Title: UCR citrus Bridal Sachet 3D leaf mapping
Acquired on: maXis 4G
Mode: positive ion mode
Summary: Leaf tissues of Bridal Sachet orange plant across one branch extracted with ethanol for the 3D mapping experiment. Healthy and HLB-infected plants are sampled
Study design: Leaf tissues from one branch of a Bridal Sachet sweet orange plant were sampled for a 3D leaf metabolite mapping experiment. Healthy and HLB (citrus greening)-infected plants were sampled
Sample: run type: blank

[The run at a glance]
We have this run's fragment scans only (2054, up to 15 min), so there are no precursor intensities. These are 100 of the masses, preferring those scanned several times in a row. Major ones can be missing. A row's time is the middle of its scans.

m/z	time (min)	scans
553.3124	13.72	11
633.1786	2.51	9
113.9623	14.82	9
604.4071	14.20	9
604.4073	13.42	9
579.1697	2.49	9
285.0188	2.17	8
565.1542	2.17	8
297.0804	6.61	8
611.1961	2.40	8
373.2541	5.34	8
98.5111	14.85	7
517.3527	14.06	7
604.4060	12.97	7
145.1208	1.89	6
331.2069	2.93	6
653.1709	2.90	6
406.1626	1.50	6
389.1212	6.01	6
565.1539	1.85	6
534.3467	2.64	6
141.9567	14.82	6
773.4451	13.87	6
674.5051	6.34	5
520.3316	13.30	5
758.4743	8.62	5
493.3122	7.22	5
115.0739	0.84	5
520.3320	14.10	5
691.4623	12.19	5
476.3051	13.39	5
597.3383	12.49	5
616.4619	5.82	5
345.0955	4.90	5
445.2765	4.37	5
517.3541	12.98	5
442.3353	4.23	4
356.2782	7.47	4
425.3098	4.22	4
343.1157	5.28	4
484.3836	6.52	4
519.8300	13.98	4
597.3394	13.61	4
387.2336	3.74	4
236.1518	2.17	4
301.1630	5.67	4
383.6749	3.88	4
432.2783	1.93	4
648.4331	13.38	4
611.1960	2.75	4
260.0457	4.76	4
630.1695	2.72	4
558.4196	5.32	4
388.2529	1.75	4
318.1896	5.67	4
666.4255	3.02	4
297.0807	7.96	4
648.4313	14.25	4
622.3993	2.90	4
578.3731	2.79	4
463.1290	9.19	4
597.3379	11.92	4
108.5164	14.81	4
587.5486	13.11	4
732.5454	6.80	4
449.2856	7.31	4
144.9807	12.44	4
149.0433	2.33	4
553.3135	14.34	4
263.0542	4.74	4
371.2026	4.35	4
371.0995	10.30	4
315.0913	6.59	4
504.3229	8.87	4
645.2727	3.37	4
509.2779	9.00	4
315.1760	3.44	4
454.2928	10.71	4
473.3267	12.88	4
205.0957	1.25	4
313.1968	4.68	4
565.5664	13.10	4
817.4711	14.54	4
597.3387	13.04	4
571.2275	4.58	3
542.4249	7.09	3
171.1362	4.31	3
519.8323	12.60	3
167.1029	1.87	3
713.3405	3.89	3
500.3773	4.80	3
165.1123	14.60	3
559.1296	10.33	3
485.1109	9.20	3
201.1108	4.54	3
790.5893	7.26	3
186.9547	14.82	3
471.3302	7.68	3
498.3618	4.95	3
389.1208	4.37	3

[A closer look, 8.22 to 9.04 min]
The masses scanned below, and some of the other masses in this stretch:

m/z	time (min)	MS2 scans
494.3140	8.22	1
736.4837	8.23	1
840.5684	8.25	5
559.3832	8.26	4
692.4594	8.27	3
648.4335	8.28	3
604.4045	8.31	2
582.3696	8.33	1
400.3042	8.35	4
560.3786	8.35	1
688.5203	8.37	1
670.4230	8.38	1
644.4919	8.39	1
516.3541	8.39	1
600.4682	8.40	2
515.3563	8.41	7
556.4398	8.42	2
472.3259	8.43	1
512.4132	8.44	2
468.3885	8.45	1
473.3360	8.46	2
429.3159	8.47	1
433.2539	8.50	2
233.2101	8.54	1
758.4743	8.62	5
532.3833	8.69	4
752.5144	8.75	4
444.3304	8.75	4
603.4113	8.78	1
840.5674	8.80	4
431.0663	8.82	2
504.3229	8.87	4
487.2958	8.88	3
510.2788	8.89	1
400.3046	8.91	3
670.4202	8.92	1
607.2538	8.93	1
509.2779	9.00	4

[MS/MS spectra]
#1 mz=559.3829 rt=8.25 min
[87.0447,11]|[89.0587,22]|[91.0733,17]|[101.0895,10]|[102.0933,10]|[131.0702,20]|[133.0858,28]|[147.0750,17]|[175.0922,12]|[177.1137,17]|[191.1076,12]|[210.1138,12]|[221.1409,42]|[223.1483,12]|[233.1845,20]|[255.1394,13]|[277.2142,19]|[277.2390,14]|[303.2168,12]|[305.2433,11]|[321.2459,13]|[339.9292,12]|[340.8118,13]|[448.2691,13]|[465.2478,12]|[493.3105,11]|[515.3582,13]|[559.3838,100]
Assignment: Best ion formula, uncertain: C30H55O9+. This scan alone may not settle the call.

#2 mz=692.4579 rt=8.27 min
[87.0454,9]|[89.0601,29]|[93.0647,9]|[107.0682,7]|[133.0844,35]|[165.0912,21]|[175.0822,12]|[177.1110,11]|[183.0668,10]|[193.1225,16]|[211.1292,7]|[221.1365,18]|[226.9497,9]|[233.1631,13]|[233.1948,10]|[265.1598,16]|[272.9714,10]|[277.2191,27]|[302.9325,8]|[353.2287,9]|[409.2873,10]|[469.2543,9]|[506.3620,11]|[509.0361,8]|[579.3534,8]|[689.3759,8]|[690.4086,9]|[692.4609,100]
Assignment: Best ion formula, uncertain: C36H67O12+. What was isolated is the M+1 isotope of that ion.

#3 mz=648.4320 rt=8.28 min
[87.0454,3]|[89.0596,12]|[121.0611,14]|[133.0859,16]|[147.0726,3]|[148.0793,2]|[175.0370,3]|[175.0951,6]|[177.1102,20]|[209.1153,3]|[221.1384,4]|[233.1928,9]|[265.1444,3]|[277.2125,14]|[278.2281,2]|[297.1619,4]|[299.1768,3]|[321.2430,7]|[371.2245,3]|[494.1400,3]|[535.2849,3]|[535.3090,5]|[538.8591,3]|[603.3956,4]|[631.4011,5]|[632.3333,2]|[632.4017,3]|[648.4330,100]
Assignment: Best ion formula, uncertain: C33H62NO11+. The call may need more than this one scan.
Peak assignments: 648.4330 = precursor; 632.4017 = C32H58NO11+ loss of CH4; 631.4011 = C33H59O11+ loss of NH3; 535.3090 = C26H47O11+; 371.2245 = C16H35O9+; 321.2430 = C20H33O3+; 299.1768 = C23H23+; 297.1619 = C23H21+; 277.2125 = C18H29O2+; 221.1384 = C10H21O5+; 209.1153 = C12H17O3+; 177.1102 = C8H17O4+; 175.0951 = C8H15O4+; 175.0370 = C10H7O3+; 133.0859 = C6H13O3+; 89.0596 = C4H9O2+

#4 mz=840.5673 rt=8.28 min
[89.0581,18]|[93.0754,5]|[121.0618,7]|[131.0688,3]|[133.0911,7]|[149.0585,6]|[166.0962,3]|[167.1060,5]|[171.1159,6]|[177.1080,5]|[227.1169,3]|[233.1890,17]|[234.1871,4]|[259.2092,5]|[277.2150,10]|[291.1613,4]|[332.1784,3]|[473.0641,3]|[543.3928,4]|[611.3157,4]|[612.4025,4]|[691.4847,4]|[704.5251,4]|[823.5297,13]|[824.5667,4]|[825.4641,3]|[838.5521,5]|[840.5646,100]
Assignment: Best ion formula, uncertain: C42H82NO15+. This scan alone may not settle the call.

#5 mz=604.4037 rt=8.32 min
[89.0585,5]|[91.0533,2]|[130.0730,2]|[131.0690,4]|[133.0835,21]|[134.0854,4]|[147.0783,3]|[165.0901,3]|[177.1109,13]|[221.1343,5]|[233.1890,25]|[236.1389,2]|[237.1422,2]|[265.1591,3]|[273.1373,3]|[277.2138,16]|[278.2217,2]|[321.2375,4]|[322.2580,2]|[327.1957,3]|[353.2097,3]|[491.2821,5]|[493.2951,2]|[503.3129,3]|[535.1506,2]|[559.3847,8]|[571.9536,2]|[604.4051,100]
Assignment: Precursor loses CH3NO to 559.3847. Small ions: 89.0585 C4H9O2+. No formula scored well. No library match.

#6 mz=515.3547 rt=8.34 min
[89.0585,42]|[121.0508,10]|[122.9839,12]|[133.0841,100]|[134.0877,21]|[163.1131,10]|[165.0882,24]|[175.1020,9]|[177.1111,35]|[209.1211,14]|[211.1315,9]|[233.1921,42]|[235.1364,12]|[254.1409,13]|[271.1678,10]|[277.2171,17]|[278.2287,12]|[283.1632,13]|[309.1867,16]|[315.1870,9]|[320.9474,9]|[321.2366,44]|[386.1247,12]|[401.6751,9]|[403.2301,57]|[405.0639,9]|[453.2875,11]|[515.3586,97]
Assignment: Best ion formula, uncertain: C28H51O8+. This scan alone may not settle the call.
Possible structures for C28H50O8 [M+H]+ (probability): CC(C)(C)CC(C)(C)c1ccc(OCCOCCOCCOCCOCCOCCOCCO)cc1, p=0.15; CCCCCCCCc1ccc(OCCOCCOCCOCCOCCOCCOCCO)cc1, p=0.09; CCCCCC(C)(C)c1ccc(OCCOCCOCCOCCOCCOCCOCCO)cc1, p=0.05; not listed, p=0.71
Peak assignments: 515.3586 = precursor; 403.2301 = C20H35O8+; 309.1867 = C14H29O7+; 277.2171 = C18H29O2+; 271.1678 = C18H23O2+; 211.1315 = C12H19O3+

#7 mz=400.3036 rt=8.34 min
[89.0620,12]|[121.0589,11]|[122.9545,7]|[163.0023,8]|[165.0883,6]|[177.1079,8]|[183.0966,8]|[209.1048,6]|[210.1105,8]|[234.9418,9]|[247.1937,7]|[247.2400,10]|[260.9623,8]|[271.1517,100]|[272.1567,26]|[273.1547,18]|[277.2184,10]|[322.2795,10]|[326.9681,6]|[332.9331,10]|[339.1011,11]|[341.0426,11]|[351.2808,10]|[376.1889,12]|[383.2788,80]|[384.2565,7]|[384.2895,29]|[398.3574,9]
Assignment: Ion formula C22H42NO5+; adduct and structure open. This scan alone may not settle the call.
Peak assignments: 383.2788 = C22H39O5+ loss of NH3; 271.1517 = C14H23O5+; 247.2400 = C18H31+; 210.1105 = C11H16NO3+

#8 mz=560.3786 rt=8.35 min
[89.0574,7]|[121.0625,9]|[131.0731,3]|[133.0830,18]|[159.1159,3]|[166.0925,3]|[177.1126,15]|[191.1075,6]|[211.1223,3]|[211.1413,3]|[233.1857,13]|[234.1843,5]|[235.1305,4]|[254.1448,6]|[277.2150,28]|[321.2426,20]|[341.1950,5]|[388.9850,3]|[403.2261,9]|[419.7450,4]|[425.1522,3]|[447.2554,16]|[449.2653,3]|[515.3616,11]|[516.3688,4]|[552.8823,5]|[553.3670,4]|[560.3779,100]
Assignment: C29H54NO9+; most likely C29H50O9 as [M+NH4]+. No structure assigned. This scan alone may not settle the call.
Possible structures for C29H50O9 [M+NH4]+ (probability): CC(C)(C)CC(C)(C)c1ccc(OCCOCCOCCOCCOCCOCCOCCOC=O)cc1 (in silico), p=0.10; not listed, p=0.90
Peak assignments: 560.3779 = precursor; 447.2554 = C22H39O9+; 341.1950 = C18H29O6+; 321.2426 = C20H33O3+; 277.2150 = C18H29O2+; 235.1305 = C14H19O3+; 234.1843 = C15H24NO+; 191.1075 = C12H15O2+; 177.1126 = C8H17O4+; 159.1159 = C12H15+

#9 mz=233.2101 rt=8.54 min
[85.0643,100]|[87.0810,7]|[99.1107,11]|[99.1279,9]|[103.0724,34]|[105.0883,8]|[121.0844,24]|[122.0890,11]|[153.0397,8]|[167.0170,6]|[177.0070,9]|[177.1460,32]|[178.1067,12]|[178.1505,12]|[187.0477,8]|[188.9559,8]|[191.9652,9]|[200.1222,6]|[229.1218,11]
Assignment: Precursor loses C4H8 to 177.1460. Small ions: 121.0844 C5H13O3+. No formula scored well. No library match.

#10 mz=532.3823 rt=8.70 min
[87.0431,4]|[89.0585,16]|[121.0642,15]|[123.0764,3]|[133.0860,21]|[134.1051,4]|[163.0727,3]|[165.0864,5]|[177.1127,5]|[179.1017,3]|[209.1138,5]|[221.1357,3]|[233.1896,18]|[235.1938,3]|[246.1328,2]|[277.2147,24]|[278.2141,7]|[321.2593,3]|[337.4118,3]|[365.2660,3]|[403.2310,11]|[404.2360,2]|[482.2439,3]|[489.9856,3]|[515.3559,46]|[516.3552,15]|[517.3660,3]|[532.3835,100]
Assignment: Ion formula C28H54NO8+; adduct and structure open. Likely class: Benzene and substituted derivatives.
Peak assignments: 532.3835 = precursor; 516.3552 = C27H50NO8+ loss of CH4; 515.3559 = C28H51O8+ loss of NH3; 403.2310 = C20H35O8+; 321.2593 = C17H37O5+; 277.2147 = C18H29O2+; 246.1328 = C11H20NO5+; 233.1896 = C16H25O+; 121.0642 = C8H9O+; 87.0431 = C4H7O2+

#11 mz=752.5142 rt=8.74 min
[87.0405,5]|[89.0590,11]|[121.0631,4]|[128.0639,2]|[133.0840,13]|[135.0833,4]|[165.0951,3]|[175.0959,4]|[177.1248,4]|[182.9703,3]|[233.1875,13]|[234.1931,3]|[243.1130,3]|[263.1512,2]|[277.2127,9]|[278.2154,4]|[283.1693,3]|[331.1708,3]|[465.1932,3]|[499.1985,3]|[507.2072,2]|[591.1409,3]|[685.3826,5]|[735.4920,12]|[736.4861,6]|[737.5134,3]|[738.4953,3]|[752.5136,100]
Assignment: Best ion formula, uncertain: C38H74NO13+.
Possible structures for C38H70O13 [M+NH4]+ (probability): CCCCCCCCc1ccc(OCCOCCOCCOCCOCCOCCOCCOCCOCCOCCOCCOCCO)cc1, p=0.06; CC(C)(C)CC(C)(C)c1ccc(OCCOCCOCCOCCOCCOCCOCCOCCOCCOCCOCCOCCO)cc1, p=0.05; not listed, p=0.89
Peak assignments: 752.5136 = precursor; 738.4953 = C37H72NO13+ loss of CH2; 736.4861 = C37H70NO13+ loss of CH4; 735.4920 = C38H71O13+ loss of NH3; 283.1693 = C19H23O2+; 277.2127 = C18H29O2+; 233.1875 = C16H25O+; 175.0959 = C8H15O4+; 133.0840 = C6H13O3+; 121.0631 = C8H9O+; 89.0590 = C4H9O2+

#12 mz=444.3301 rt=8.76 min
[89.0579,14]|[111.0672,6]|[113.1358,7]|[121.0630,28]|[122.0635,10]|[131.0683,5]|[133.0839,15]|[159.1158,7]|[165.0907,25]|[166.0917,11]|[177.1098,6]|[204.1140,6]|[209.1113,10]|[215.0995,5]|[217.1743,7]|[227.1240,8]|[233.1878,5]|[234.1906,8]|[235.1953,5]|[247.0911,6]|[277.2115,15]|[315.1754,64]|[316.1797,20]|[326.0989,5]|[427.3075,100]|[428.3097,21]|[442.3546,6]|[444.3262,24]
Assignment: [M+NH4]+ of C24H42O6, probably CC(C)(C)CC(C)(C)c1ccc(OCCOCCOCCOCCOCCO)cc1. Likely class: Benzene and substituted derivatives. This scan alone may not settle the call.
Possible structures for C24H42O6 [M+NH4]+ (probability): CC(C)(C)CC(C)(C)c1ccc(OCCOCCOCCOCCOCCO)cc1, p=0.72; not listed, p=0.28
Peak assignments: 444.3262 = precursor; 427.3075 = C24H43O6+ loss of NH3; 233.1878 = C16H25O+; 165.0907 = C10H13O2+; 159.1158 = C12H15+; 131.0683 = C6H11O3+; 121.0630 = C8H9O+

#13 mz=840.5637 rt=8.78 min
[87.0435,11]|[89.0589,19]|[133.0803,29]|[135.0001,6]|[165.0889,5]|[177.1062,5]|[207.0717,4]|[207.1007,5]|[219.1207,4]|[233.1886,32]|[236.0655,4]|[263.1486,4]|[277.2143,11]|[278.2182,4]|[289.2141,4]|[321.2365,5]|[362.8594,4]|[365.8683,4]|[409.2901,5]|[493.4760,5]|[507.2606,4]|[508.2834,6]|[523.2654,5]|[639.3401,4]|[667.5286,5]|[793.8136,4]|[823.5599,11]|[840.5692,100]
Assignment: Best ion formula, uncertain: C42H82NO15+. The call may need more than this one scan.
Peak assignments: 840.5692 = precursor; 667.5286 = C36H75O10+; 507.2606 = C20H43O14+; 289.2141 = C19H29O2+; 277.2143 = C18H29O2+; 263.1486 = C12H23O6+; 233.1886 = C16H25O+; 219.1207 = C10H19O5+; 207.1007 = C12H15O3+; 165.0889 = C10H13O2+; 89.0589 = C4H9O2+; 87.0435 = C4H7O2+

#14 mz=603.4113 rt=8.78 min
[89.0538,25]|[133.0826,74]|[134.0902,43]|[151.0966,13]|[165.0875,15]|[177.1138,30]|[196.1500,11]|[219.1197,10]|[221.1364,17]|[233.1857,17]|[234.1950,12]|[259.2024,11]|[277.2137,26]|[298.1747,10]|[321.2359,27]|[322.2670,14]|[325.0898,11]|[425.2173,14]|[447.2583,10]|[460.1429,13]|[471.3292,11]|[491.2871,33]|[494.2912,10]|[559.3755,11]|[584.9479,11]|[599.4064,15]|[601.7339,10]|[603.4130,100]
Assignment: Best ion formula, uncertain: C32H59O10+. This scan alone may not settle the call.

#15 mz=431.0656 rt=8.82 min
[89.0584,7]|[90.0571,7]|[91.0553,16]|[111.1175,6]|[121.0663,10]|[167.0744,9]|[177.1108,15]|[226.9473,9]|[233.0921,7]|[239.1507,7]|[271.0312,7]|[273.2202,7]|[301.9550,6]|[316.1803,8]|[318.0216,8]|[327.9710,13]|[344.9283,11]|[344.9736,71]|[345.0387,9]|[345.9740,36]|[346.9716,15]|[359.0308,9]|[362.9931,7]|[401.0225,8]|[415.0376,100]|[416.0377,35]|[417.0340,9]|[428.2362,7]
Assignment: Small ions: 111.1175 C8H15+, 89.0584 C4H9O2+. No formula scored well. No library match.

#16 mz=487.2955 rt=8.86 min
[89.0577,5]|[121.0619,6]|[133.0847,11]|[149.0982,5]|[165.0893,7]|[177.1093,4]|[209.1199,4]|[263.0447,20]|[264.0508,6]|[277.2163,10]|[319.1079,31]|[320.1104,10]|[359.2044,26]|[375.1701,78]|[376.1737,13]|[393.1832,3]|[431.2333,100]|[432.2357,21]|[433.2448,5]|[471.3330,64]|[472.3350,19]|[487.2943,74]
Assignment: C29H44O4P+; most likely C29H43O4P as [M+H]+. No structure assigned. Likely class: Organic phosphoric acids and derivatives.
Possible structures for C29H43O4P [M+H]+ (probability): CC(C)(C)c1cc2c(c(C(C)(C)C)c1)OP(=O)(O)Oc1c(cc(C(C)(C)C)cc1C(C)(C)C)C2, p=0.41; CC(C)(C)c1cc(C(C)(C)C)c2cc1Cc1cc(c(C(C)(C)C)cc1C(C)(C)C)OP(=O)(O)O2, p=0.07; COP1(=O)Oc2c(cc(C(C)(C)C)cc2C(C)(C)C)-c2cc(C(C)(C)C)cc(C(C)(C)C)c2O1, p=0.05; CC(C)(C)c1cc2c(cc1C(C)(C)C)OP(=O)(O)Oc1cc(C(C)(C)C)c(C(C)(C)C)cc1C2, p=0.04; CC(C)(C)c1cc2c(c(C(C)(C)C)c1)Cc1c(cc(C(C)(C)C)cc1C(C)(C)C)OP(=O)(O)O2, p=0.03; not listed, p=0.40
Peak assignments: 487.2943 = precursor; 433.2448 = C25H38O4P+ loss of C4H6; 431.2333 = C25H36O4P+ loss of C4H8; 375.1701 = C21H28O4P+; 319.1079 = C17H20O4P+; 263.0447 = C13H12O4P+

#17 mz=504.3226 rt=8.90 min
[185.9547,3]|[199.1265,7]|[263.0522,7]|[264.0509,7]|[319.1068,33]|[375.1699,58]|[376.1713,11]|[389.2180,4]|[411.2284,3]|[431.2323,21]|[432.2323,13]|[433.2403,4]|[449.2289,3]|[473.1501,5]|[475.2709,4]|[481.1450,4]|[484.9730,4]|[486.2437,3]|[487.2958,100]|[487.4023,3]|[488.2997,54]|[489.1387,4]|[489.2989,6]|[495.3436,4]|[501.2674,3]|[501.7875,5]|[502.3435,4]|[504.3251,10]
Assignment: Appears at about the same time as scan 16, and the two masses fit one molecule, C29H43O4P, as [M+H]+ there and [M+NH4]+ here. That would make the ion C29H47NO4P+.
Possible structures for C29H43O4P [M+NH4]+ (probability): CC(C)(C)c1cc2c(c(C(C)(C)C)c1)OP(=O)(O)Oc1c(cc(C(C)(C)C)cc1C(C)(C)C)C2, p=0.47; not listed, p=0.53
Peak assignments: 504.3251 = precursor; 487.2958 = C29H44O4P+ loss of NH3; 432.2323 = C24H35NO4P+ loss of C5H12; 431.2323 = C25H36O4P+ loss of C4H11N; 375.1699 = C21H28O4P+; 319.1068 = C17H20O4P+

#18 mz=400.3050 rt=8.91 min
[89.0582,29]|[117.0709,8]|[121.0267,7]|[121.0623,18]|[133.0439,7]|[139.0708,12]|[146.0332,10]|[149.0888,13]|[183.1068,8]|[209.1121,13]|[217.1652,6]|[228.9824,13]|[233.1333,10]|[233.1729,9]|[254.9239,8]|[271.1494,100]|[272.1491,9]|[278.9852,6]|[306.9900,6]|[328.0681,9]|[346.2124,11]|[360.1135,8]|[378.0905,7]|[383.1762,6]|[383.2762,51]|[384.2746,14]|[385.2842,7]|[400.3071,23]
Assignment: Ion formula C22H42NO5+; adduct and structure open. This scan alone may not settle the call. Much of the strong signal is not assigned to this ion.

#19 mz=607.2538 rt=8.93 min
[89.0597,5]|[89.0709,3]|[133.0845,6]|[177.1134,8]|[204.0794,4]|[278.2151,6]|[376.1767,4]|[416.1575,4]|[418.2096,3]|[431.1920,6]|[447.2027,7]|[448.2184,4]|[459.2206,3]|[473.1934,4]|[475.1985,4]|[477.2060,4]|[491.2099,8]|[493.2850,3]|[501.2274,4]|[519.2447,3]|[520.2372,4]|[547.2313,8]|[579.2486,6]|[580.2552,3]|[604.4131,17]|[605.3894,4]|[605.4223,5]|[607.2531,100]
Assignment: Best ion formula, uncertain: C35H35N4O6+. This scan alone may not settle the call.
Peak assignments: 607.2531 = precursor; 547.2313 = C33H31N4O4+ loss of C2H4O2; 491.2099 = C30H27N4O3+; 448.2184 = C26H30N3O4+; 418.2096 = C25H28N3O3+; 416.1575 = C24H22N3O4+; 204.0794 = C15H10N+; 89.0709 = C3H9N2O+

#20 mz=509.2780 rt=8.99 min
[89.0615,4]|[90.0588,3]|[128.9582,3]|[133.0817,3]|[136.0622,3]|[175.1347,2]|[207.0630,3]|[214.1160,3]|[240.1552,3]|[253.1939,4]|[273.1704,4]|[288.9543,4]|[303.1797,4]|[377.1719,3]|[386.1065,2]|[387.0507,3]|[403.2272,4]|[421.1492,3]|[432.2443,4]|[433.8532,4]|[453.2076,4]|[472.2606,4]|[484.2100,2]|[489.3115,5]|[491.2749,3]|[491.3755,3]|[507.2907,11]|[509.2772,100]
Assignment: Best ion formula, uncertain: C29H43NaO4P+. Another ion of the same compound would help confirm this.

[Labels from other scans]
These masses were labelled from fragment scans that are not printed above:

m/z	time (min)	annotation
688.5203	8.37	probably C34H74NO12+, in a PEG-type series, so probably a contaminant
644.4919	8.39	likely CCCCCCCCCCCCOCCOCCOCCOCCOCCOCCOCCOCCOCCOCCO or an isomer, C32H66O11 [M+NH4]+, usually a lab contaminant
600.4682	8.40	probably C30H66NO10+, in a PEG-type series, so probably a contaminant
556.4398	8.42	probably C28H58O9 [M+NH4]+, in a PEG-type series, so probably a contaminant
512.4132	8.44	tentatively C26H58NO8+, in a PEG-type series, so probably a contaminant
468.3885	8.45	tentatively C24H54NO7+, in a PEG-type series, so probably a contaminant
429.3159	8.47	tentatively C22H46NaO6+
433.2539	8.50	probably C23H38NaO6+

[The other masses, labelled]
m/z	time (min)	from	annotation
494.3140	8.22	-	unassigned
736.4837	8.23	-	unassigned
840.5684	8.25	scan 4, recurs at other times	tentatively C42H82NO15+ (perhaps background, or a peak's tail)
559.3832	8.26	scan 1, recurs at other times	tentatively C30H55O9+ (perhaps background, or a peak's tail)
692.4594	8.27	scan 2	perhaps an isotope peak of C36H67O12+
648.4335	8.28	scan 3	tentatively C33H62NO11+
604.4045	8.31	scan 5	unassigned
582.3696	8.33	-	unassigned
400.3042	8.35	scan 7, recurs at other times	probably C22H42NO5+ (perhaps background, or a peak's tail)
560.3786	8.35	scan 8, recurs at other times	probably C29H50O9 [M+NH4]+ (perhaps background, or a peak's tail)
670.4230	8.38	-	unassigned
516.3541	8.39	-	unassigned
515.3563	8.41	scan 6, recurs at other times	tentatively C28H51O8+ (perhaps background, or a peak's tail)
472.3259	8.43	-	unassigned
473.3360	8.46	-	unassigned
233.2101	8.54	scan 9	unassigned
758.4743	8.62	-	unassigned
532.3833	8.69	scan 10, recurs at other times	C28H54NO8+ (perhaps background, or a peak's tail)
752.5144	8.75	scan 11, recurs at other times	tentatively C38H74NO13+ (perhaps background, or a peak's tail)
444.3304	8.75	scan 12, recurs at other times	likely CC(C)(C)CC(C)(C)c1ccc(OCCOCCOCCOCCOCCO)cc1, C24H42O6 [M+NH4]+, usually a lab contaminant (perhaps background, or a peak's tail)
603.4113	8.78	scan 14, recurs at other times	tentatively C32H59O10+ (perhaps background, or a peak's tail)
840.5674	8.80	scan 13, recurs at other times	tentatively C42H82NO15+ (perhaps background, or a peak's tail)
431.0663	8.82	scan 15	unassigned
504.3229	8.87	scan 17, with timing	probably [M+NH4]+ of the molecule that gives 487.2958 (C29H43O4P)
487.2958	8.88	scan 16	probably C29H43O4P [M+H]+
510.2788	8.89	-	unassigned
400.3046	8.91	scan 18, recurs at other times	probably C22H42NO5+ (the spectrum may be mixed) (perhaps background, or a peak's tail)
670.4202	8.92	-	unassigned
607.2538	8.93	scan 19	tentatively C35H35N4O6+
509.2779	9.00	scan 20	tentatively C29H43NaO4P+

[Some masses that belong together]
- At 8.88 min, 2 masses probably come from one molecule, C29H43O4P: 487.2958 [M+H]+ and 504.3229 [M+NH4]+.